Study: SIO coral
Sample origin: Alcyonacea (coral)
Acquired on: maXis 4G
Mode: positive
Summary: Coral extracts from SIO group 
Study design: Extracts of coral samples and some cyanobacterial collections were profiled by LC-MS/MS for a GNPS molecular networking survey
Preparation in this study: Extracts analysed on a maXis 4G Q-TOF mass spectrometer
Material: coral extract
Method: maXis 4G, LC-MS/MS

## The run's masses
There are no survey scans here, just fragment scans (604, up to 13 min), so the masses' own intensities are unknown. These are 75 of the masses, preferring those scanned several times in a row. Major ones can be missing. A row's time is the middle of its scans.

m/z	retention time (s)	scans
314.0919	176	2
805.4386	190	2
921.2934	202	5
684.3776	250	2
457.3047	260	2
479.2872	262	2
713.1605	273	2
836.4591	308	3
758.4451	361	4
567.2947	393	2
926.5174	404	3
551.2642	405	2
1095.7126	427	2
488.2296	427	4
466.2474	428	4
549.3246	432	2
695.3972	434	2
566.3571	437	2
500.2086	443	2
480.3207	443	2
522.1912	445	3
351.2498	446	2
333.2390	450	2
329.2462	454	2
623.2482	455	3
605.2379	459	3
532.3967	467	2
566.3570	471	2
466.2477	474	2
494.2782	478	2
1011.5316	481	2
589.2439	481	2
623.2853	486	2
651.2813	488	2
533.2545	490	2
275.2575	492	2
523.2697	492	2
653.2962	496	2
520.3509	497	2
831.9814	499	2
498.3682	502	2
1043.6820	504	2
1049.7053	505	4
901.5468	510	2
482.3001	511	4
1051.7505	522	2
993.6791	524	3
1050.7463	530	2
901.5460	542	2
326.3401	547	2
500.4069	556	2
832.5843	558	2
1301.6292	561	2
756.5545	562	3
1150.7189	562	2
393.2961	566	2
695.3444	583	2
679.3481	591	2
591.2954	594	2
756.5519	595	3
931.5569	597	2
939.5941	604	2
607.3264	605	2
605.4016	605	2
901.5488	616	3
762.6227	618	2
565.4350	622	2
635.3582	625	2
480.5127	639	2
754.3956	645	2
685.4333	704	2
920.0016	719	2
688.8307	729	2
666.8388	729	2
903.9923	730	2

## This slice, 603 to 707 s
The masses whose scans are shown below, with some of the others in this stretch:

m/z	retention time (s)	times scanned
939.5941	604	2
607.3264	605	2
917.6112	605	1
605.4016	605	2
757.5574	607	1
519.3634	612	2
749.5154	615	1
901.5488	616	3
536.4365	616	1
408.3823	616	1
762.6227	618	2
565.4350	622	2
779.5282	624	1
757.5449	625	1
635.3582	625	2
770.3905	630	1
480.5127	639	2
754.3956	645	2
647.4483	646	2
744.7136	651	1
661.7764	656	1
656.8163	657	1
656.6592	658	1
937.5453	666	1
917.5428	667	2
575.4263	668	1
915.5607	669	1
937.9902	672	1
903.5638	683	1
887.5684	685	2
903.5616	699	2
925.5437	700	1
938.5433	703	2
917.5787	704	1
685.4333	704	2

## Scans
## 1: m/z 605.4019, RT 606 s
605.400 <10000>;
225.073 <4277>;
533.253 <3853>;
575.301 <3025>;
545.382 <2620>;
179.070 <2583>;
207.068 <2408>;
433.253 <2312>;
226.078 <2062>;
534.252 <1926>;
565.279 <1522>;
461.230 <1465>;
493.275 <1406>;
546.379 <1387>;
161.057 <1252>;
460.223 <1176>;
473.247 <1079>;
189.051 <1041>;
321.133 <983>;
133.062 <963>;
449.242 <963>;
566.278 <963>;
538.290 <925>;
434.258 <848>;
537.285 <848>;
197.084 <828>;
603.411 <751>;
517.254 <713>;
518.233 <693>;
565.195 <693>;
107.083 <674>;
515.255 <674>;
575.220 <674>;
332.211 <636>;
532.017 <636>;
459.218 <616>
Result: Ion formula probably C33H58NaO8+.

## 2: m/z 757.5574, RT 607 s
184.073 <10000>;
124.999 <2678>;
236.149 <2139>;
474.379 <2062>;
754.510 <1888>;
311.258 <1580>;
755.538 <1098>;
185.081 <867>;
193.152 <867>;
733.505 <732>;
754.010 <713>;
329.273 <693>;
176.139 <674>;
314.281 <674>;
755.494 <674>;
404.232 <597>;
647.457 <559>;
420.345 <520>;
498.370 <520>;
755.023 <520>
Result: A weak lead: PC 34:3, C42H78NO8P, [M+H]+. What was isolated is the M+1 isotope of that ion. Confidence 0.67.

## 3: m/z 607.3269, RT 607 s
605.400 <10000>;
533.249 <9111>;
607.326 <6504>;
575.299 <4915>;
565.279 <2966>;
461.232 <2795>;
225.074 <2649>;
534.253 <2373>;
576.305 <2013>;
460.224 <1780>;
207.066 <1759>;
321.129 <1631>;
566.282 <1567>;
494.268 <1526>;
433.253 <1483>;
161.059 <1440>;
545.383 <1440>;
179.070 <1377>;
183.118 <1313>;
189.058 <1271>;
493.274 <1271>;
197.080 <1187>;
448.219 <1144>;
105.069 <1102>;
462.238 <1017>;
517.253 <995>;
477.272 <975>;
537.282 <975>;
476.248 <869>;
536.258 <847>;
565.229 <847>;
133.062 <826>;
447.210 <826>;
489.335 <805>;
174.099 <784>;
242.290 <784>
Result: Neutral losses: CH4O to 575.299, C3H6 to 565.279. Small ions: 105.069 C8H9+.

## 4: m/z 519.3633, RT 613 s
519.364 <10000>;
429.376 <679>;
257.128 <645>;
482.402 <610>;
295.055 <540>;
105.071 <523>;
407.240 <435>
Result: Ion formula probably C29H52NaO6+. A better scan would help confirm this.

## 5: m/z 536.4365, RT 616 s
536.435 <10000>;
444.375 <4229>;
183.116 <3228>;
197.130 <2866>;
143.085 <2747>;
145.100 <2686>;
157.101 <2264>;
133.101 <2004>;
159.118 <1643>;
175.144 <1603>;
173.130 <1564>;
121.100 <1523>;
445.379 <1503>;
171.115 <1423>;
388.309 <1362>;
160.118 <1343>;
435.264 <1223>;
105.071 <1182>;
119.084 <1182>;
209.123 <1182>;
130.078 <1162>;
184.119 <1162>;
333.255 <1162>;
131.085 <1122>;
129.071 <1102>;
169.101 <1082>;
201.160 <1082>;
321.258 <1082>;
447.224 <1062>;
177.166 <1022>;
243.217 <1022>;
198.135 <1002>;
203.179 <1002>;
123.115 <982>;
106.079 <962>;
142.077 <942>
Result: Small ions: 169.101 C13H13+, 157.101 C12H13+, 143.085 C11H11+, 133.101 C10H13+, 131.085 C10H11+, 121.100 C9H13+, 119.084 C9H11+.

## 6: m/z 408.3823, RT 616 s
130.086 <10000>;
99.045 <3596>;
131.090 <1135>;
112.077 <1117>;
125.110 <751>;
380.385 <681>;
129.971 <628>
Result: Candidate ion formulas, none certain: C26H50NO2+ 0.72. Top candidate: [M+H]+ of C26H49NO2. If C26H50NO2+: assigned product ions: 130.086 C6H12NO2+, 99.045 C5H7O2+.

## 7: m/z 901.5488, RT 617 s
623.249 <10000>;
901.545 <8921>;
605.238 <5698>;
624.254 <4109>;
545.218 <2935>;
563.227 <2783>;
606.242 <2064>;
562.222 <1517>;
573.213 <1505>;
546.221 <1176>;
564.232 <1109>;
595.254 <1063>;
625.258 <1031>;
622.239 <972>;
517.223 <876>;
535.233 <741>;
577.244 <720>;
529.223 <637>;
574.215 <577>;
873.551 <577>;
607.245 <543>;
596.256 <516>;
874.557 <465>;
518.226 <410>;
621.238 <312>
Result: Likely formula C55H72N4O7 ([M+H]+, ion C55H73N4O7+). Confidence 0.88. Class: Tetrapyrroles and derivatives.
Possible structures for C55H72N4O7 [M+H]+ (probability):
- C=Cc1c(C)c2cc3nc(c4c5[nH]c(cc6nc(cc1[nH]2)C(C=O)=C6CC)c(C)c5C(=O)C4(O)C(=O)OC)C(CCC(=O)OCC=C(C)CCCC(C)CCCC(C)CCCC(C)C)C3C, p=0.25
- something else, p=0.75
Annotated peaks:
- 901.545 C55H73N4O7+ (precursor)
- 873.551 C54H73N4O6+ loss of CO
- 623.249 C35H35N4O7+
- 605.238 C35H33N4O6+
- 595.254 C34H35N4O6+
- 577.244 C34H33N4O5+
- 573.213 C34H29N4O5+
- 563.227 C33H31N4O5+
- 562.222 C35H32NO6+
- 545.218 C33H29N4O4+
- 535.233 C32H31N4O4+

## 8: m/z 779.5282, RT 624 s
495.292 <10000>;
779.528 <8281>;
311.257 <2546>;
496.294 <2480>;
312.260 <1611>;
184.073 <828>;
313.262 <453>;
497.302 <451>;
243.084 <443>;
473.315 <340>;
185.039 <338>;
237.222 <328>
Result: Ion formula probably C41H77N2NaO8P+. This ion alone may not settle the call.

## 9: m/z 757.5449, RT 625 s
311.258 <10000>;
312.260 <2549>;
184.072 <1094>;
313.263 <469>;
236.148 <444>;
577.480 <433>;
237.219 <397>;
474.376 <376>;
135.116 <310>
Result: Likely formula C41H74NO8P ([M+NH4]+, ion C41H78N2O8P+). Confidence 0.77. Class: Glycerophospholipids.
Annotated peaks:
- 577.480 C36H65O5+
- 311.258 C19H35O3+
- 236.148 C10H22NO5+
- 184.072 C5H15NO4P+

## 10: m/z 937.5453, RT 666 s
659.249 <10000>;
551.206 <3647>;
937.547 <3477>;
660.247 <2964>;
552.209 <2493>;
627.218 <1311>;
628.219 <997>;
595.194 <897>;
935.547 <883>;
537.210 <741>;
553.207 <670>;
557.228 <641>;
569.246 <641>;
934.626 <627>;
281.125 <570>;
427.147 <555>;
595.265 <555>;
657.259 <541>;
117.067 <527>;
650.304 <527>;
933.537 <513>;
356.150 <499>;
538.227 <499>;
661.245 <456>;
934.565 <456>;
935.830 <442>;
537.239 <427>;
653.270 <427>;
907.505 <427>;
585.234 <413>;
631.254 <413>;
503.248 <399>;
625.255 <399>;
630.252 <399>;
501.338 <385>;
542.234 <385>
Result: Ion formula probably C56H74N4NaO7+. This ion alone may not settle the call.

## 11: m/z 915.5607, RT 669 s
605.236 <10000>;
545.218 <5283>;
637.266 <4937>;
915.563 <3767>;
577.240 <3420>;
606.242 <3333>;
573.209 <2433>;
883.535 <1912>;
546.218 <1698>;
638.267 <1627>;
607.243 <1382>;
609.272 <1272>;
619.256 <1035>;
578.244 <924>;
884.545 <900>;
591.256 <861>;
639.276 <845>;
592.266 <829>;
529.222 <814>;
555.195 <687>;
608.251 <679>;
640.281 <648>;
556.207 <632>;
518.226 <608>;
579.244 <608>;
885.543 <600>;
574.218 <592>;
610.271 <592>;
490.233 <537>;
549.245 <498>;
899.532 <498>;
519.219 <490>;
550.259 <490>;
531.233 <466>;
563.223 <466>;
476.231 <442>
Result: Ion formula probably C56H75N4O7+. Confidence 0.71. Class: Tetrapyrroles and derivatives.
Possible structures for C56H74N4O7 [M+H]+ (probability):
- C=Cc1c(C)c2cc3nc(c4c5nc(cc6[nH]c(cc1[nH]2)c(C)c6CC)C(C)=C5C(=O)OC4(OC)C(=O)OC)C(CCC(=O)OCC=C(C)CCCC(C)CCCC(C)CCCC(C)C)=C3C, p=0.14
- something else, p=0.86
Annotated peaks:
- 915.563 C56H75N4O7+ (precursor)
- 899.532 C55H71N4O7+ loss of CH4
- 883.535 C55H71N4O6+ loss of CH4O
- 639.276 C36H39N4O7+
- 637.266 C36H37N4O7+
- 619.256 C36H35N4O6+
- 609.272 C35H37N4O6+
- 605.236 C35H33N4O6+
- 592.266 C37H38NO6+
- 591.256 C35H35N4O5+
- 577.240 C34H33N4O5+
- 574.218 C36H32NO6+
- 573.209 C34H29N4O5+
- 545.218 C33H29N4O4+
- 519.219 C28H31N4O6+
- 518.226 C29H32N3O6+
- 490.233 C28H32N3O5+
- 476.231 C31H30N3O2+

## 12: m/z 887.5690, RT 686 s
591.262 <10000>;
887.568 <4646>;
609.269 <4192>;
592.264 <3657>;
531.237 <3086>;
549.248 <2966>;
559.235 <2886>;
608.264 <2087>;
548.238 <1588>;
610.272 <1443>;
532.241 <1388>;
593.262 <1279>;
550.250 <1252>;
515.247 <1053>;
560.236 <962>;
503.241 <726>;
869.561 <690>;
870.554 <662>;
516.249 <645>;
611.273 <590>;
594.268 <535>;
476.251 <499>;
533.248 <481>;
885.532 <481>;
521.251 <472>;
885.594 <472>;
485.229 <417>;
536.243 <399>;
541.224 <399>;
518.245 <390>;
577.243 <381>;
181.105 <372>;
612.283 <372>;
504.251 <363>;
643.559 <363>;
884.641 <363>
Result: Ion formula probably C55H75N4O6+. A better scan would help confirm this. Confidence 0.71.
Possible structures for C55H74N4O6 [M+H]+ (probability):
- Bacteriochlorophyll B, CC=C1c2cc3[nH]c4c(c3C)C(=O)C(C(=O)OC)c4c3nc(cc4[nH]c(cc(n2)C1C)c(C(C)=O)c4C)C(C)C3CCC(=O)OCC=C(C)CCCC(C)CCCC(C)CCCC(C)C, p=0.12
- C=Cc1c2[nH]c(c1C)C=C1NC(=C3c4[nH]c(c(C)c4C(=O)C3C(=O)OC)C=c3[nH]c(c(C=O)c3CC)=C2)C(CCC(=O)OCC=C(C)CCCC(C)CCCC(C)CCCC(C)C)C1C, p=0.04
- C=Cc1c(=CO)c2cc3nc(c4c5nc(cc6[nH]c(cc1[nH]2)c(C)c6CC)=C(C)C5=C(O)C4C(=O)OC)C(CCC(=O)OCC=C(C)CCCC(C)CCCC(C)CCCC(C)C)C3C, p=0.03
- something else, p=0.81
Annotated peaks:
- 887.568 C55H75N4O6+ (precursor)
- 609.269 C35H37N4O6+
- 593.262 C36H37N2O6+
- 591.262 C37H37NO6+•
- 559.235 C34H31N4O4+
- 549.248 C33H33N4O4+
- 548.238 C33H32N4O4+•
- 531.237 C33H31N4O3+
- 516.249 C30H34N3O5+
- 476.251 C28H34N3O4+

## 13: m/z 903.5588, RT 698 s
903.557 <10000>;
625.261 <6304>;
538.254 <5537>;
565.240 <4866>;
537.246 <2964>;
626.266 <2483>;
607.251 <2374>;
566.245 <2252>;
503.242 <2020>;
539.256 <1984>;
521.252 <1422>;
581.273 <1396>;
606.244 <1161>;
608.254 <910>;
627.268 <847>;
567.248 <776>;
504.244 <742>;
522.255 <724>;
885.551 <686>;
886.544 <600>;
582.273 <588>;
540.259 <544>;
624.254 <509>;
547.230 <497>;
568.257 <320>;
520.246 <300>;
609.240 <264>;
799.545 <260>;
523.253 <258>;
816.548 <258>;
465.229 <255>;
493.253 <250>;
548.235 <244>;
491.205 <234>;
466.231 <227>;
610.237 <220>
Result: Ion formula probably C55H75N4O7+. This ion alone may not settle the call. Confidence 0.50.
Annotated peaks:
- 903.557 C55H75N4O7+ (precursor)
- 885.551 C55H73N4O6+ loss of H2O
- 625.261 C35H37N4O7+
- 607.251 C35H35N4O6+
- 606.244 C37H36NO7+
- 581.273 C34H37N4O5+
- 565.240 C33H33N4O5+
- 547.230 C33H31N4O4+
- 538.254 C29H36N3O7+
- 537.246 C32H33N4O4+
- 523.253 C28H35N4O6+
- 522.255 C38H34O2+•
- 520.246 C34H34NO4+

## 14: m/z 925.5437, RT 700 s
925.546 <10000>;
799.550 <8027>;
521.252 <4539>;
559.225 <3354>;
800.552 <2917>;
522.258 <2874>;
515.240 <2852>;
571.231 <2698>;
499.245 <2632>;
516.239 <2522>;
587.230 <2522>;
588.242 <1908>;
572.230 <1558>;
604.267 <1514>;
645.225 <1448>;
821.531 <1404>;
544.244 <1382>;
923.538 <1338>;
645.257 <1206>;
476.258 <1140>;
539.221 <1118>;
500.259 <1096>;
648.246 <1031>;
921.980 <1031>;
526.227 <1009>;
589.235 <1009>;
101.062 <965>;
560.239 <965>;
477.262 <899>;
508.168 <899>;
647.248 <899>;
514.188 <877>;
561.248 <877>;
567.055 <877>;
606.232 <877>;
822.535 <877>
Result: [M+Na]+ of C55H74N4O7; a weak lead is C=Cc1c(C)c2cc3nc(c4c5nc(cc6[nH]c(cc1[nH]2)c(C)c6CC)C(C)=C5C(=O)OC4(O)C(=O)OC)C(CCC(=O)OCC=C(C)CCCC(C)CCCC(C)CCCC(C)C)C3C or something close to it. Confidence 0.66.
Annotated peaks:
- 925.546 C55H74N4NaO7+ (precursor)
- 587.230 C35H31N4O5+
- 572.230 C36H32N2O5+•
- 559.225 C29H34N3NaO7+•
- 539.221 C37H31O4+
- 526.227 C29H33N3NaO5+
- 514.188 C33H26N2O4+•

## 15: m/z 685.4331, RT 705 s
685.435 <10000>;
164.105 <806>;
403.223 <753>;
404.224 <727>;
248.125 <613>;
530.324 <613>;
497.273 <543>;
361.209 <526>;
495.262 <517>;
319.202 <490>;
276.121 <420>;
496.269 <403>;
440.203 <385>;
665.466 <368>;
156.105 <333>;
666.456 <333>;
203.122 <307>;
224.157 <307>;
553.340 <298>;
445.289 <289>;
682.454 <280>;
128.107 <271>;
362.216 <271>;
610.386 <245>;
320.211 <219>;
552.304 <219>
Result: Ion formula probably C42H63NaO4P+. This ion alone may not settle the call.

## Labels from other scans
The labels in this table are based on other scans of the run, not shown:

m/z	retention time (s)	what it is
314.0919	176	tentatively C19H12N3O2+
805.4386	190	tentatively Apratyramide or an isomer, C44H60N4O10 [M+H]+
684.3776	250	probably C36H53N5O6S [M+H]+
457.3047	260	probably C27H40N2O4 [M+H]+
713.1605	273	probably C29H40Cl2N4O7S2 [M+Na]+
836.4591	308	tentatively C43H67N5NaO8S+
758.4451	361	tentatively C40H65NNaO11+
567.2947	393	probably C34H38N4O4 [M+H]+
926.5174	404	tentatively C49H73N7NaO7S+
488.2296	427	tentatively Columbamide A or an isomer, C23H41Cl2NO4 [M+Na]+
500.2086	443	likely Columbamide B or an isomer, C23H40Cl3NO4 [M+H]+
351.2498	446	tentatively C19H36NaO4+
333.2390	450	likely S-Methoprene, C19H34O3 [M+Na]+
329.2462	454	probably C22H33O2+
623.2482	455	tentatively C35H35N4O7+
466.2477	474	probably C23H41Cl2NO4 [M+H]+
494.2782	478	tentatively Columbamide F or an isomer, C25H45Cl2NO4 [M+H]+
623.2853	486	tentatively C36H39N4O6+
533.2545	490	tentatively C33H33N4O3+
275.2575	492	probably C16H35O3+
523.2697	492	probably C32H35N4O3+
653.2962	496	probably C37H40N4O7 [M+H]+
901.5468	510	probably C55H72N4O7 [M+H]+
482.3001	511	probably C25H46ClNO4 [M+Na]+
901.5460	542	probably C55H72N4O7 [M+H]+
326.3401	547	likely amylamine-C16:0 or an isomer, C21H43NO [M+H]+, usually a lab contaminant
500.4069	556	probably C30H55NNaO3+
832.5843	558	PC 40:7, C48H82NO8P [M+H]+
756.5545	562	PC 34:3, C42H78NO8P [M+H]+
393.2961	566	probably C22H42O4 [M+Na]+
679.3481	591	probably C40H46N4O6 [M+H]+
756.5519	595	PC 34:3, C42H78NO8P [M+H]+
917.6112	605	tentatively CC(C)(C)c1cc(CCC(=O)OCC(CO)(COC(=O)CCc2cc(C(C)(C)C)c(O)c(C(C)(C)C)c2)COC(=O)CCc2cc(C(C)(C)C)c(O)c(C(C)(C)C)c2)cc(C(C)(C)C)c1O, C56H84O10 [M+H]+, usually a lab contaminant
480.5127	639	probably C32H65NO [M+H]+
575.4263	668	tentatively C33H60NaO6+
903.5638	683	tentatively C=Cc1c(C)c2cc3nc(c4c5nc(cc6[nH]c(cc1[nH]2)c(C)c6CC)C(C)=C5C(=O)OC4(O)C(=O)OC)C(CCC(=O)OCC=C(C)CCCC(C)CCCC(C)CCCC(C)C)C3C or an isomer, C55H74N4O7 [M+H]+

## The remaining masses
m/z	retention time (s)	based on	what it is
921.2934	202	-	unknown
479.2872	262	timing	probably [M+Na]+ of the molecule that gives 457.3047 (C27H40N2O4)
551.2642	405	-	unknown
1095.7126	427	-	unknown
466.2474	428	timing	probably [M+H]+ of the molecule that gives 488.2296 (tentatively Columbamide A or an isomer)
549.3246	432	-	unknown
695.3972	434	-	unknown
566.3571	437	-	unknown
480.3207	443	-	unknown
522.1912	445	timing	probably [M+Na]+ of the molecule that gives 500.2086 (likely Columbamide B or an isomer)
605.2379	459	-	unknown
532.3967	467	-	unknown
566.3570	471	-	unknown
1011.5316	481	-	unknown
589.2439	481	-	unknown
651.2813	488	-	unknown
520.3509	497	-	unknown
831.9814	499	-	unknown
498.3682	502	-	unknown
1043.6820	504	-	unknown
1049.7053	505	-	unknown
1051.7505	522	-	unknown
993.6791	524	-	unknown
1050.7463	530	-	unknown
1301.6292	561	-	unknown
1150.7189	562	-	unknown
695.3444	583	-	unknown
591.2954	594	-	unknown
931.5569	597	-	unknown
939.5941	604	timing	probably [M+Na]+ of the molecule that gives 917.6112 (C56H84O10), usually a lab contaminant
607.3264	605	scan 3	unknown
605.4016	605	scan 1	tentatively C33H58NaO8+
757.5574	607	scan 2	perhaps an isotope peak of C42H79NO8P+
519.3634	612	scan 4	tentatively C29H52NaO6+
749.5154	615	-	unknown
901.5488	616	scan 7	probably C55H72N4O7 [M+H]+
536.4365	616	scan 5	unknown
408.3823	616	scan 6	unknown
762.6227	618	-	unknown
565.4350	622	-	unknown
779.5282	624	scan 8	tentatively C41H77N2NaO8P+
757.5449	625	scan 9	probably C41H74NO8P [M+NH4]+
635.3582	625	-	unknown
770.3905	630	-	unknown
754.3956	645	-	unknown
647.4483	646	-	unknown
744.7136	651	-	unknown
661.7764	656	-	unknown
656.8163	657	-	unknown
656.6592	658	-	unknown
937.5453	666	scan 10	tentatively C56H74N4NaO7+
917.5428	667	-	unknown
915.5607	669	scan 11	tentatively C56H75N4O7+
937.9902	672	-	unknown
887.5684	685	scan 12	tentatively C55H75N4O6+
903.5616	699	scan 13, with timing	probably [M+H]+ of the molecule that gives 925.5437 (C55H74N4O7)
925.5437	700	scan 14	tentatively C=Cc1c(C)c2cc3nc(c4c5nc(cc6[nH]c(cc1[nH]2)c(C)c6CC)C(C)=C5C(=O)OC4(O)C(=O)OC)C(CCC(=O)OCC=C(C)CCCC(C)CCCC(C)CCCC(C)C)C3C or an isomer, C55H74N4O7 [M+Na]+
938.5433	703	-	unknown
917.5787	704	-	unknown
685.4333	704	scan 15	tentatively C42H63NaO4P+
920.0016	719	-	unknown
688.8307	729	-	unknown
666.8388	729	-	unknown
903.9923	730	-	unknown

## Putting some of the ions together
- At 260 s, 2 masses probably come from one molecule, C27H40N2O4: 457.3047 [M+H]+ and 479.2872 [M+Na]+.
- At 427 s, 2 masses probably come from one molecule, tentatively Columbamide A or an isomer (C23H41Cl2NO4): 488.2296 [M+Na]+ and 466.2474 [M+H]+.
- At 443 s, 2 masses probably come from one molecule, likely Columbamide B or an isomer (C23H40Cl3NO4): 500.2086 [M+H]+ and 522.1912 [M+Na]+.
- At 605 s, 2 masses probably come from one molecule, tentatively CC(C)(C)c1cc(CCC(=O)OCC(CO)(COC(=O)CCc2cc(C(C)(C)C)c(O)c(C(C)(C)C)c2)COC(=O)CCc2cc(C(C)(C)C)c(O)c(C(C)(C)C)c2)cc(C(C)(C)C)c1O (C56H84O10), usually a lab contaminant: 917.6112 [M+H]+ and 939.5941 [M+Na]+.
- At 700 s, 2 masses probably come from one molecule, tentatively C=Cc1c(C)c2cc3nc(c4c5nc(cc6[nH]c(cc1[nH]2)c(C)c6CC)C(C)=C5C(=O)OC4(O)C(=O)OC)C(CCC(=O)OCC=C(C)CCCC(C)CCCC(C)CCCC(C)C)C3C or an isomer (C55H74N4O7): 925.5437 [M+Na]+ and 903.5616 [M+H]+.